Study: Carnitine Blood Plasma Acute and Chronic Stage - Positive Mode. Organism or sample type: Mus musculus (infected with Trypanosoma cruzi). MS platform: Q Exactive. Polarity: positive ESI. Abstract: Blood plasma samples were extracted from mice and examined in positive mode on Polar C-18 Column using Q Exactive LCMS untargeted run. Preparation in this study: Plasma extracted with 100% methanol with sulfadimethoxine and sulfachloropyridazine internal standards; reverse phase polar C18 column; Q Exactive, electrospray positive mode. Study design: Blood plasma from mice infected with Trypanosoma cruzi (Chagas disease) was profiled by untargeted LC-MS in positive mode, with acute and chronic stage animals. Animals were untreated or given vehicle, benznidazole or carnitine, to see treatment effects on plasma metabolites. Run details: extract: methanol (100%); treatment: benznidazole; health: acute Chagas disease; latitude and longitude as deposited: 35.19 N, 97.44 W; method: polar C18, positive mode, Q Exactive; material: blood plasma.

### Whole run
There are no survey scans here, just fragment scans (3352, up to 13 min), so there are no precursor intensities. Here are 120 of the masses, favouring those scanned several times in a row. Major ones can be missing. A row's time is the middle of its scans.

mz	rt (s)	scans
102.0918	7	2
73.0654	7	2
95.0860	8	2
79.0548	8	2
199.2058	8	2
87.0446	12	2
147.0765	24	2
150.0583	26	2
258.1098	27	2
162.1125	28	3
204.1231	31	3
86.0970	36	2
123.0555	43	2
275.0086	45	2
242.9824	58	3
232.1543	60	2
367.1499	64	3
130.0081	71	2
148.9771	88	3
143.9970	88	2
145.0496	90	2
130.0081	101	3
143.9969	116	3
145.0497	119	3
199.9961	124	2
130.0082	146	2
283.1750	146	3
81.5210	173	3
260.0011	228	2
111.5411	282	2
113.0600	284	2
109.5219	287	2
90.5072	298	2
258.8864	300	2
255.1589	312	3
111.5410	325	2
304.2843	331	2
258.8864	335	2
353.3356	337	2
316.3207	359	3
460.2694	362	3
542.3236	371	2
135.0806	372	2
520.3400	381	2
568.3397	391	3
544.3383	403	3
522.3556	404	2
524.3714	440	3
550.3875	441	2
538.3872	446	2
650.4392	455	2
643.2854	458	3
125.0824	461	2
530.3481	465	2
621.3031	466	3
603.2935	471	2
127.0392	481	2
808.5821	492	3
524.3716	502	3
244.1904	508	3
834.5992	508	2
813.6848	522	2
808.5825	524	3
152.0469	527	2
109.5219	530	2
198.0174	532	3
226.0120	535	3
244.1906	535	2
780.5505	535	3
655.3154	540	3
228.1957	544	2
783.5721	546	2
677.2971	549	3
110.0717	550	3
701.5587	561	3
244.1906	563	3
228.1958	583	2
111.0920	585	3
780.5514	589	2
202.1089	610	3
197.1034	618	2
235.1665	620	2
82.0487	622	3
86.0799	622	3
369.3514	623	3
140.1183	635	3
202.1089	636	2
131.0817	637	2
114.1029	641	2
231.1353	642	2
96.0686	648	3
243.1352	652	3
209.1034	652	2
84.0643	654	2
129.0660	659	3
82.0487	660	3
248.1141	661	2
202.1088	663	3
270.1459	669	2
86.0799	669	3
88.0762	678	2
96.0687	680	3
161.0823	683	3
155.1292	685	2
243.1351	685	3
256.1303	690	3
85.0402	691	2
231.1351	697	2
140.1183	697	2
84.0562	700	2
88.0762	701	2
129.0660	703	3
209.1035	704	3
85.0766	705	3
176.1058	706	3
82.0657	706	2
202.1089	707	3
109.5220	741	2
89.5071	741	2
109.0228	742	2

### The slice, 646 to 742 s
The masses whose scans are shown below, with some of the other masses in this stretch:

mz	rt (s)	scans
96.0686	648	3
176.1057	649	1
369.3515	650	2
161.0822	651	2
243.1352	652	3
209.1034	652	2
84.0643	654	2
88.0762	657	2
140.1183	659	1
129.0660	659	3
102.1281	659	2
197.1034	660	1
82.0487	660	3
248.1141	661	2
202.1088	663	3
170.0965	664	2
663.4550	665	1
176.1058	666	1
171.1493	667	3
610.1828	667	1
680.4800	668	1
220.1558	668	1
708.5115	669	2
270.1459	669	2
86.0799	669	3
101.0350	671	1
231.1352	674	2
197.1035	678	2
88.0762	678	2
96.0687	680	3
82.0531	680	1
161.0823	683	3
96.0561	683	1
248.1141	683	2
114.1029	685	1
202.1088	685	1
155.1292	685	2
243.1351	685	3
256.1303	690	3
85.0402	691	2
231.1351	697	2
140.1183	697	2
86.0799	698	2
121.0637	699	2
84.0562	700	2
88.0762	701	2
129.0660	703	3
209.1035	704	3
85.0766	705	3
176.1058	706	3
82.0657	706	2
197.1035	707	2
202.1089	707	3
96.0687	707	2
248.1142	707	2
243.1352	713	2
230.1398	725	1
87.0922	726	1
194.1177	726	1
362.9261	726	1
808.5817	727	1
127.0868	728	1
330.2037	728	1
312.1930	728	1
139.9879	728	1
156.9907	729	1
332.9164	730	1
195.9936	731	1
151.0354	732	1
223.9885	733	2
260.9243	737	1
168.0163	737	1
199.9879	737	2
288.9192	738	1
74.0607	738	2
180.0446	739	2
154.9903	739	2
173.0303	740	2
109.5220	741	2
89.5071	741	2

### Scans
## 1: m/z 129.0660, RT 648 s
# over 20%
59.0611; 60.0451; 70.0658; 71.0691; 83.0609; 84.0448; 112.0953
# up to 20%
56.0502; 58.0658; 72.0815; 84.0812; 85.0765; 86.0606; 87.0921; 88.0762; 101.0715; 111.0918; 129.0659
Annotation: The ion is C5H9N2O2+. Confidence 0.99.
Fragment ions: 129.0659 = precursor | 101.0715 = C4H9N2O+ | 86.0606 = C4H8NO+ | 85.0765 = C4H9N2+ | 84.0448 = C4H6NO+ | 83.0609 = C4H7N2+ | 70.0658 = C4H8N+ | 60.0451 = C2H6NO+ | 59.0611 = C2H7N2+ | 58.0658 = C3H8N+ | 56.0502 = C3H6N+

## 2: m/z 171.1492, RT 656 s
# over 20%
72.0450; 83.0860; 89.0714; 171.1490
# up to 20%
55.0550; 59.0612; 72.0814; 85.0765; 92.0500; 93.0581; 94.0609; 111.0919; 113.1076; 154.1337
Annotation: Ion C9H19N2O+, likely [M+H]+ of C9H18N2O; structure open. Confidence 0.88.
Fragment ions: 171.1490 = precursor | 113.1076 = C6H13N2+ | 111.0919 = C6H11N2+ | 92.0500 = C6H6N+ | 89.0714 = C3H9N2O+ | 85.0765 = C4H9N2+ | 83.0860 = C6H11+ | 72.0814 = C4H10N+ | 72.0450 = C3H6NO+ | 59.0612 = C2H7N2+ | 55.0550 = C4H7+
Possible structures for C9H18N2O [M+H]+ (probability): 3-Cyclohexyl-1,1-dimethylurea, CN(C)C(=O)NC1CCCCC1, p=27% | not listed, p=73%

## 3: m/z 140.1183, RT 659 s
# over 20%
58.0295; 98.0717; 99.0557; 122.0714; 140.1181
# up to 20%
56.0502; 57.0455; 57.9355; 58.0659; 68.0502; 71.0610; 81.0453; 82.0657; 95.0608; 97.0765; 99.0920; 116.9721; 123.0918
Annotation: The ion is C7H14N3+.

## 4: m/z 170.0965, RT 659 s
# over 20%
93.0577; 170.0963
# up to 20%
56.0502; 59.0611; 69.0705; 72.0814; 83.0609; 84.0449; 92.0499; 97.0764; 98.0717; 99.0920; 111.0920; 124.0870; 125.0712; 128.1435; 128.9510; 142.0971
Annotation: The ion is C12H12N+.

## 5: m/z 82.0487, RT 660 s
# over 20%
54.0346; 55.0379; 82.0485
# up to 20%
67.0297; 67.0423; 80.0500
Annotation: Precursor loses HCN to 55.0379. No formula scored well. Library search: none.

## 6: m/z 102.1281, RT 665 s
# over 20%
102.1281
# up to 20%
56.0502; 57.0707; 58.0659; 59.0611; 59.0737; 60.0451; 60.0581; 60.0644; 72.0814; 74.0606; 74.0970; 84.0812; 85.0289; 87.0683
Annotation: [M+H]+ of C6H15N; best candidate, uncertain: Triethylamine, CCN(CC)CC. Confidence 0.59.
Fragment ions: 102.1281 = precursor | 74.0970 = C4H12N+ | 72.0814 = C4H10N+ | 58.0659 = C3H8N+ | 57.0707 = C4H9+
Possible structures for C6H15N [M+H]+ (probability): Triethylamine, CCN(CC)CC, p=59% | N,N-dimethylbutylamine, CCCCN(C)C, p=4% | hexylamine, CCCCCCN, p=3% | not listed, p=34%

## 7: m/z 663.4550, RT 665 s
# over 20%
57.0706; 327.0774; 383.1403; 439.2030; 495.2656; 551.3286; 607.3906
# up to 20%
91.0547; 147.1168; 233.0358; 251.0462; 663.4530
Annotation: Small ions: 147.1168 C11H15+, 91.0547 C7H7+, 57.0706 C4H9+. No formula scored well. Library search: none.

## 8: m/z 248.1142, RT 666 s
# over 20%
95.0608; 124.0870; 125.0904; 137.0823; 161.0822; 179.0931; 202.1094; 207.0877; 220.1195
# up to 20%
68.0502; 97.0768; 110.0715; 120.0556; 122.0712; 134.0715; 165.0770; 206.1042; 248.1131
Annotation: Best ion formula, uncertain: C11H14N5O2+. Confidence 0.61.
Fragment ions: 248.1131 = precursor | 220.1195 = C10H14N5O+ | 207.0877 = C9H11N4O2+ | 206.1042 = C9H12N5O+ | 202.1094 = C10H12N5+ | 179.0931 = C8H11N4O+ | 165.0770 = C7H9N4O+ | 161.0822 = C8H9N4+ | 137.0823 = C6H9N4+ | 134.0715 = C7H8N3+ | 124.0870 = C6H10N3+ | 122.0712 = C6H8N3+ | 120.0556 = C6H6N3+ | 110.0715 = C5H8N3+ | 97.0768 = C5H9N2+ | 95.0608 = C5H7N2+ | 68.0502 = C4H6N+

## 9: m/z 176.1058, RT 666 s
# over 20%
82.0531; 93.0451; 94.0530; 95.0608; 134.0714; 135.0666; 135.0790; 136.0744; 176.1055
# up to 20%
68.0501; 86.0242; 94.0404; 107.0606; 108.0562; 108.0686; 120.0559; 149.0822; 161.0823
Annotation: Small ions: 134.0714 C7H8N3+, 120.0559 C6H6N3+, 107.0606 C6H7N2+, 68.0501 C4H6N+. No formula scored well. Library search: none.

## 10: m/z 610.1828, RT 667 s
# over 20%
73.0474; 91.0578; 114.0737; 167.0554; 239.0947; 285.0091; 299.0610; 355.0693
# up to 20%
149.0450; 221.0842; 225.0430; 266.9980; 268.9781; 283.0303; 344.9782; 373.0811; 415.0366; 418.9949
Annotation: Reads as siloxane background ion. Confidence 0.95.

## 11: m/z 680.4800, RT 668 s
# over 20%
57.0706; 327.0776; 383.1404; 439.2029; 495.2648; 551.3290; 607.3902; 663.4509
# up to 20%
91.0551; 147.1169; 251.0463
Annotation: Likely Tris(2,4-di-tert-butylphenyl)phosphate, CC(C)(C)c1ccc(OP(=O)(Oc2ccc(C(C)(C)C)cc2C(C)(C)C)Oc2ccc(C(C)(C)C)cc2C(C)(C)C)c(C(C)(C)C)c1 (C42H63O4P, [M+NH4]+). Confidence 0.71.
Fragment ions: 607.3902 = C38H56O4P+ | 551.3290 = C34H48O4P+ | 439.2029 = C26H32O4P+ | 383.1404 = C22H24O4P+ | 327.0776 = C18H16O4P+ | 147.1169 = C11H15+ | 91.0551 = C7H7+ | 57.0706 = C4H9+
Possible structures for C42H63O4P [M+NH4]+ (probability): Tris(2,4-di-tert-butylphenyl)phosphate, CC(C)(C)c1ccc(OP(=O)(Oc2ccc(C(C)(C)C)cc2C(C)(C)C)Oc2ccc(C(C)(C)C)cc2C(C)(C)C)c(C(C)(C)C)c1, p=71% | not listed, p=29%

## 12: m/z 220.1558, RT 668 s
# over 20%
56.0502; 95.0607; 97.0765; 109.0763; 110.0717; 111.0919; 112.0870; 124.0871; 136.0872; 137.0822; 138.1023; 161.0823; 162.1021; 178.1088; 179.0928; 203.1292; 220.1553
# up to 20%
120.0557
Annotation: Best ion formula, uncertain: C11H18N5+. Confidence 0.52.
Fragment ions: 220.1553 = precursor | 203.1292 = C11H15N4+ | 178.1088 = C8H12N5+ | 162.1021 = C9H12N3+ | 161.0823 = C8H9N4+ | 138.1023 = C7H12N3+ | 137.0822 = C6H9N4+ | 136.0872 = C7H10N3+ | 124.0871 = C6H10N3+ | 120.0557 = C6H6N3+ | 112.0870 = C5H10N3+ | 111.0919 = C6H11N2+ | 110.0717 = C5H8N3+ | 109.0763 = C6H9N2+ | 97.0765 = C5H9N2+ | 95.0607 = C5H7N2+ | 56.0502 = C3H6N+

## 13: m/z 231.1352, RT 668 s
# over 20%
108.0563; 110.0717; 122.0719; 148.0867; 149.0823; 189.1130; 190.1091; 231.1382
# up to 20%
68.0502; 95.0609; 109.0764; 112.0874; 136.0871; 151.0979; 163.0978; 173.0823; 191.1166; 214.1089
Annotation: Precursor loses NH3 to 214.1089. Formula candidates: C11H15N6+, score 0.73. If C11H15N6+: fragment formulas: 214.1089 C11H12N5+, 190.1091 C9H12N5+, 189.1130 C10H13N4+, 173.0823 C9H9N4+, 163.0978 C8H11N4+, 151.0979 C7H11N4+, 149.0823 C7H9N4+, 148.0867 C8H10N3+, 136.0871 C7H10N3+, 122.0719 C6H8N3+, 112.0874 C5H10N3+, 110.0717 C5H8N3+, 109.0764 C6H9N2+, 108.0563 C5H6N3+, 95.0609 C5H7N2+, 68.0502 C4H6N+. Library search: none.

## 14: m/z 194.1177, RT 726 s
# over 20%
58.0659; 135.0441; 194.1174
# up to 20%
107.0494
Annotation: [M]+ of C11H16NO2; a weak lead is (4-carboxyphenyl)methyl-trimethylazanium, C[N+](C)(C)Cc1ccc(C(=O)O)cc1 or something close to it. Confidence 0.52.
Fragment ions: 194.1174 = precursor | 135.0441 = C8H7O2+ | 107.0494 = C7H7O+ | 58.0659 = C3H8N+
Possible structures for C11H16NO2 [M]+ (probability): (4-carboxyphenyl)methyl-trimethylazanium, C[N+](C)(C)Cc1ccc(C(=O)O)cc1, p=35% | (3-carboxyphenyl)methyl-trimethylazanium, C[N+](C)(C)Cc1cccc(C(=O)O)c1, p=6% | not listed, p=59%

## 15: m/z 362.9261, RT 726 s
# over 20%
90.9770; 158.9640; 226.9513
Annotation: Reads as salt cluster ion. Confidence 0.80.

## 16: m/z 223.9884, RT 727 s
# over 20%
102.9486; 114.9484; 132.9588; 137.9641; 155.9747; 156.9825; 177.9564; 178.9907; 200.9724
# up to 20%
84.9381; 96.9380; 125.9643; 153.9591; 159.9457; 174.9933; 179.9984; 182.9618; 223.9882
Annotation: Reads as inorganic or metal-containing ion. Confidence 0.80.

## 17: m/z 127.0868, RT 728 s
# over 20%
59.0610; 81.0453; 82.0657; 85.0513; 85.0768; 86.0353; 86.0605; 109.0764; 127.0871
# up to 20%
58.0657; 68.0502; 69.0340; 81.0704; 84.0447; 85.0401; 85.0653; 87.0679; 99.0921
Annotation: The ion is C6H11N2O+. Confidence 0.94.
Fragment ions: 127.0871 = precursor | 109.0764 = C6H9N2+ | 99.0921 = C5H11N2+ | 86.0605 = C4H8NO+ | 85.0768 = C4H9N2+ | 85.0653 = C5H9O+ | 85.0401 = C3H5N2O+ | 84.0447 = C4H6NO+ | 82.0657 = C5H8N+ | 81.0453 = C4H5N2+ | 69.0340 = C4H5O+ | 68.0502 = C4H6N+ | 59.0610 = C2H7N2+ | 58.0657 = C3H8N+

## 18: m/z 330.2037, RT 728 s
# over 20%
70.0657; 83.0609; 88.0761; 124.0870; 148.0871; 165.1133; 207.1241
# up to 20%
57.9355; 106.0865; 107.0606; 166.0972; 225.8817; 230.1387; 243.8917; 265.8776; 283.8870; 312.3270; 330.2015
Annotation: Best ion formula, uncertain: C16H24N7O+. This ion alone may not settle the call. Confidence 0.51.
Fragment ions: 330.2015 = precursor | 207.1241 = C10H15N4O+ | 166.0972 = C8H12N3O+ | 165.1133 = C8H13N4+ | 148.0871 = C8H10N3+ | 124.0870 = C6H10N3+ | 107.0606 = C6H7N2+ | 88.0761 = C4H10NO+ | 83.0609 = C4H7N2+ | 70.0657 = C4H8N+

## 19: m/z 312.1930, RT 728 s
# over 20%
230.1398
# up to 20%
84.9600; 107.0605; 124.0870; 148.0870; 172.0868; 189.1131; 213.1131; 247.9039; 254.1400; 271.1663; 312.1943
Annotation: Small ions: 148.0870 C8H10N3+, 124.0870 C6H10N3+, 107.0605 C6H7N2+. No formula scored well. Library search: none.

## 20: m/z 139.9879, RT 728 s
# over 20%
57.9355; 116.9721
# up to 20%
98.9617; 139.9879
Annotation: Reads as inorganic or metal-containing ion. Confidence 0.80.

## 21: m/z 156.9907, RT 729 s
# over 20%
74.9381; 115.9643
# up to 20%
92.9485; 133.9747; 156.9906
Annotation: Reads as inorganic or metal-containing ion. Confidence 0.80.

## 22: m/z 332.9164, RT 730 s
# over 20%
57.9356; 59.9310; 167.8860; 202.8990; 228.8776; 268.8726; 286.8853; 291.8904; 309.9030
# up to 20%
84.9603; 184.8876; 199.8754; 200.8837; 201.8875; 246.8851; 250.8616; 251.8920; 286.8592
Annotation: Reads as inorganic or metal-containing ion. Confidence 0.80.

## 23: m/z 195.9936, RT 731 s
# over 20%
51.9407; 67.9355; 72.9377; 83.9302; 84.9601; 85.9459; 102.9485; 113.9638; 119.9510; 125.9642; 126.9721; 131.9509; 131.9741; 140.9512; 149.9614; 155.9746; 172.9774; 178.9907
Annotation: Reads as inorganic or metal-containing ion. Confidence 0.80.

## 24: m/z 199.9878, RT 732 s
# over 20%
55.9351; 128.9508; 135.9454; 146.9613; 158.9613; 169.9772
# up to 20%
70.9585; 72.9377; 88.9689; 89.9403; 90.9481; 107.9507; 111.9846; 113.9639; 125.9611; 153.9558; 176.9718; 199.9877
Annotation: Reads as inorganic or metal-containing ion. Confidence 0.80.

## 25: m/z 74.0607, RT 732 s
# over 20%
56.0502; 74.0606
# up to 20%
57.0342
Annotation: Best ion formula, uncertain: C3H8NO+. Confidence 0.89.
Fragment ions: 74.0606 = precursor | 57.0342 = C3H5O+ | 56.0502 = C3H6N+
Possible structures for C3H7NO [M+H]+ (probability): 2-aminoprop-2-en-1-ol, C=C(N)CO, p=15% | N-Methylacetamide, CNC(C)=O, p=11% | Propanamide, CCC(N)=O, p=9% | 3-aminoprop-2-en-1-ol, NC=CCO, p=8% | Aminoacetone, CC(=O)CN, p=7% | not listed, p=50%

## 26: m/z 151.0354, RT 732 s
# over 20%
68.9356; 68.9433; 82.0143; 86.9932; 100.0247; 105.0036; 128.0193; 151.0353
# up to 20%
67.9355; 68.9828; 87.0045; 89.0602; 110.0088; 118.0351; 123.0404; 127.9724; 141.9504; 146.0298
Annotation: Precursor loses CO to 123.0404. No formula scored well. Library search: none.

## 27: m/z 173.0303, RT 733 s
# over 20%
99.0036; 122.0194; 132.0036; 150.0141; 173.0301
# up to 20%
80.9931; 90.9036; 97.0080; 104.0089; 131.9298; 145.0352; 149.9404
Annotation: Reads as inorganic or metal-containing ion. A better scan would help confirm this. Confidence 0.78.

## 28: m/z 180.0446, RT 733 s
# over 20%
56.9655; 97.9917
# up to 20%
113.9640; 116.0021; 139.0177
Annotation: Probably not a sample metabolite as such: calcium adduct ion, CaC6H10N3O+. Confidence 0.94.

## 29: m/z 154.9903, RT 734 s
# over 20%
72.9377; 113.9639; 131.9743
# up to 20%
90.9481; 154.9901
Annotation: Reads as inorganic or metal-containing ion. Confidence 0.80.

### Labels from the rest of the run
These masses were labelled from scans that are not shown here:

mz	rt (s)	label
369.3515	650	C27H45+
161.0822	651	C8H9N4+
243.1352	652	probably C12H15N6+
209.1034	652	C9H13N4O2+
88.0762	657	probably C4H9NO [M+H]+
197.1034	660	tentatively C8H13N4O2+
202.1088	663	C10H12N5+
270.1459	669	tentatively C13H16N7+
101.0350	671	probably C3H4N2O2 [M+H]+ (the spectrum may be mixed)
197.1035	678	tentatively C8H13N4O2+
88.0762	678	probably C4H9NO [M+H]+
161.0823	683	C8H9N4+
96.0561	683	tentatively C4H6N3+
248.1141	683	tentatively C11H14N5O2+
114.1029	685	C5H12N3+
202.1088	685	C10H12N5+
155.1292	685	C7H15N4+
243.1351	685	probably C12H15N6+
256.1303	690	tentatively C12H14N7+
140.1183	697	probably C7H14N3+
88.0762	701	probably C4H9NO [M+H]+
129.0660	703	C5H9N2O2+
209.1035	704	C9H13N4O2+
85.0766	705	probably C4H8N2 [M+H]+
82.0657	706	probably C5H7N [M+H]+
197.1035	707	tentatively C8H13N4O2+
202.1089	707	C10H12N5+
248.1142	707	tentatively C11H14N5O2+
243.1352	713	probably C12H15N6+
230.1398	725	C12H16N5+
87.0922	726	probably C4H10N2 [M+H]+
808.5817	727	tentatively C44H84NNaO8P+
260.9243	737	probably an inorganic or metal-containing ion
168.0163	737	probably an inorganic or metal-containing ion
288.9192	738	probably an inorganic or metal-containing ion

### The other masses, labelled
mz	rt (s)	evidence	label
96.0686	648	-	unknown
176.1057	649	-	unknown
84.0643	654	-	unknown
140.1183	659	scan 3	probably C7H14N3+
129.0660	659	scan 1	C5H9N2O2+
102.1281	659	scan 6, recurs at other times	tentatively Triethylamine, C6H15N [M+H]+, usually a lab contaminant (perhaps background, or a peak's tail)
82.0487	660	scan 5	unknown
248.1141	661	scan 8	tentatively C11H14N5O2+
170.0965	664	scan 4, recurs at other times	probably C12H12N+ (perhaps background, or a peak's tail)
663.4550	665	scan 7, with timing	probably [M+H]+ of the molecule that gives 680.4800 (likely Tris(2,4-di-tert-butylphenyl)phosphate), usually a lab contaminant
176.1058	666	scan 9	unknown
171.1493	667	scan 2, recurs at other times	probably C9H18N2O [M+H]+ (perhaps background, or a peak's tail)
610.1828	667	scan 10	probably a siloxane background ion
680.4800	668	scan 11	likely Tris(2,4-di-tert-butylphenyl)phosphate, C42H63O4P [M+NH4]+, usually a lab contaminant
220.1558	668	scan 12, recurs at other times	tentatively C11H18N5+ (perhaps background, or a peak's tail)
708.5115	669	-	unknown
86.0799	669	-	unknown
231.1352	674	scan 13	unknown
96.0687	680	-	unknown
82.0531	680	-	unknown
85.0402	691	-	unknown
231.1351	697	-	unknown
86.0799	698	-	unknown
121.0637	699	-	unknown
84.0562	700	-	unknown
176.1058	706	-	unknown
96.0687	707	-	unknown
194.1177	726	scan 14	tentatively (4-carboxyphenyl)methyl-trimethylazanium or an isomer, C11H16NO2 [M]+, usually a lab contaminant
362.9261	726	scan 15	probably a salt cluster ion
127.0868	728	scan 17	C6H11N2O+
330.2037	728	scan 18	tentatively C16H24N7O+
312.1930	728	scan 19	unknown
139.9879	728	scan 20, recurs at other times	probably an inorganic or metal-containing ion (perhaps background, or a peak's tail)
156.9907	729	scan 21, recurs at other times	probably an inorganic or metal-containing ion (perhaps background, or a peak's tail)
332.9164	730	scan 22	probably an inorganic or metal-containing ion
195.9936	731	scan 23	probably an inorganic or metal-containing ion
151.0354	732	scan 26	unknown
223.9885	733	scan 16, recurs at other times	probably an inorganic or metal-containing ion (perhaps background, or a peak's tail)
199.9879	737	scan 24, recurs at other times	probably an inorganic or metal-containing ion (perhaps background, or a peak's tail)
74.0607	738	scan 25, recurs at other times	tentatively C3H8NO+ (perhaps background, or a peak's tail)
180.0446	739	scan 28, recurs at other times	probably a calcium adduct ion (perhaps background, or a peak's tail)
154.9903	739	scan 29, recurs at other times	probably an inorganic or metal-containing ion (perhaps background, or a peak's tail)
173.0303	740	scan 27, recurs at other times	probably an inorganic or metal-containing ion (perhaps background, or a peak's tail)
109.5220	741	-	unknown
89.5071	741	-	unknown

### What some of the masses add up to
- At 668 s, 2 masses probably come from one molecule, likely Tris(2,4-di-tert-butylphenyl)phosphate (C42H63O4P), usually a lab contaminant: 680.4800 [M+NH4]+ and 663.4550 [M+H]+.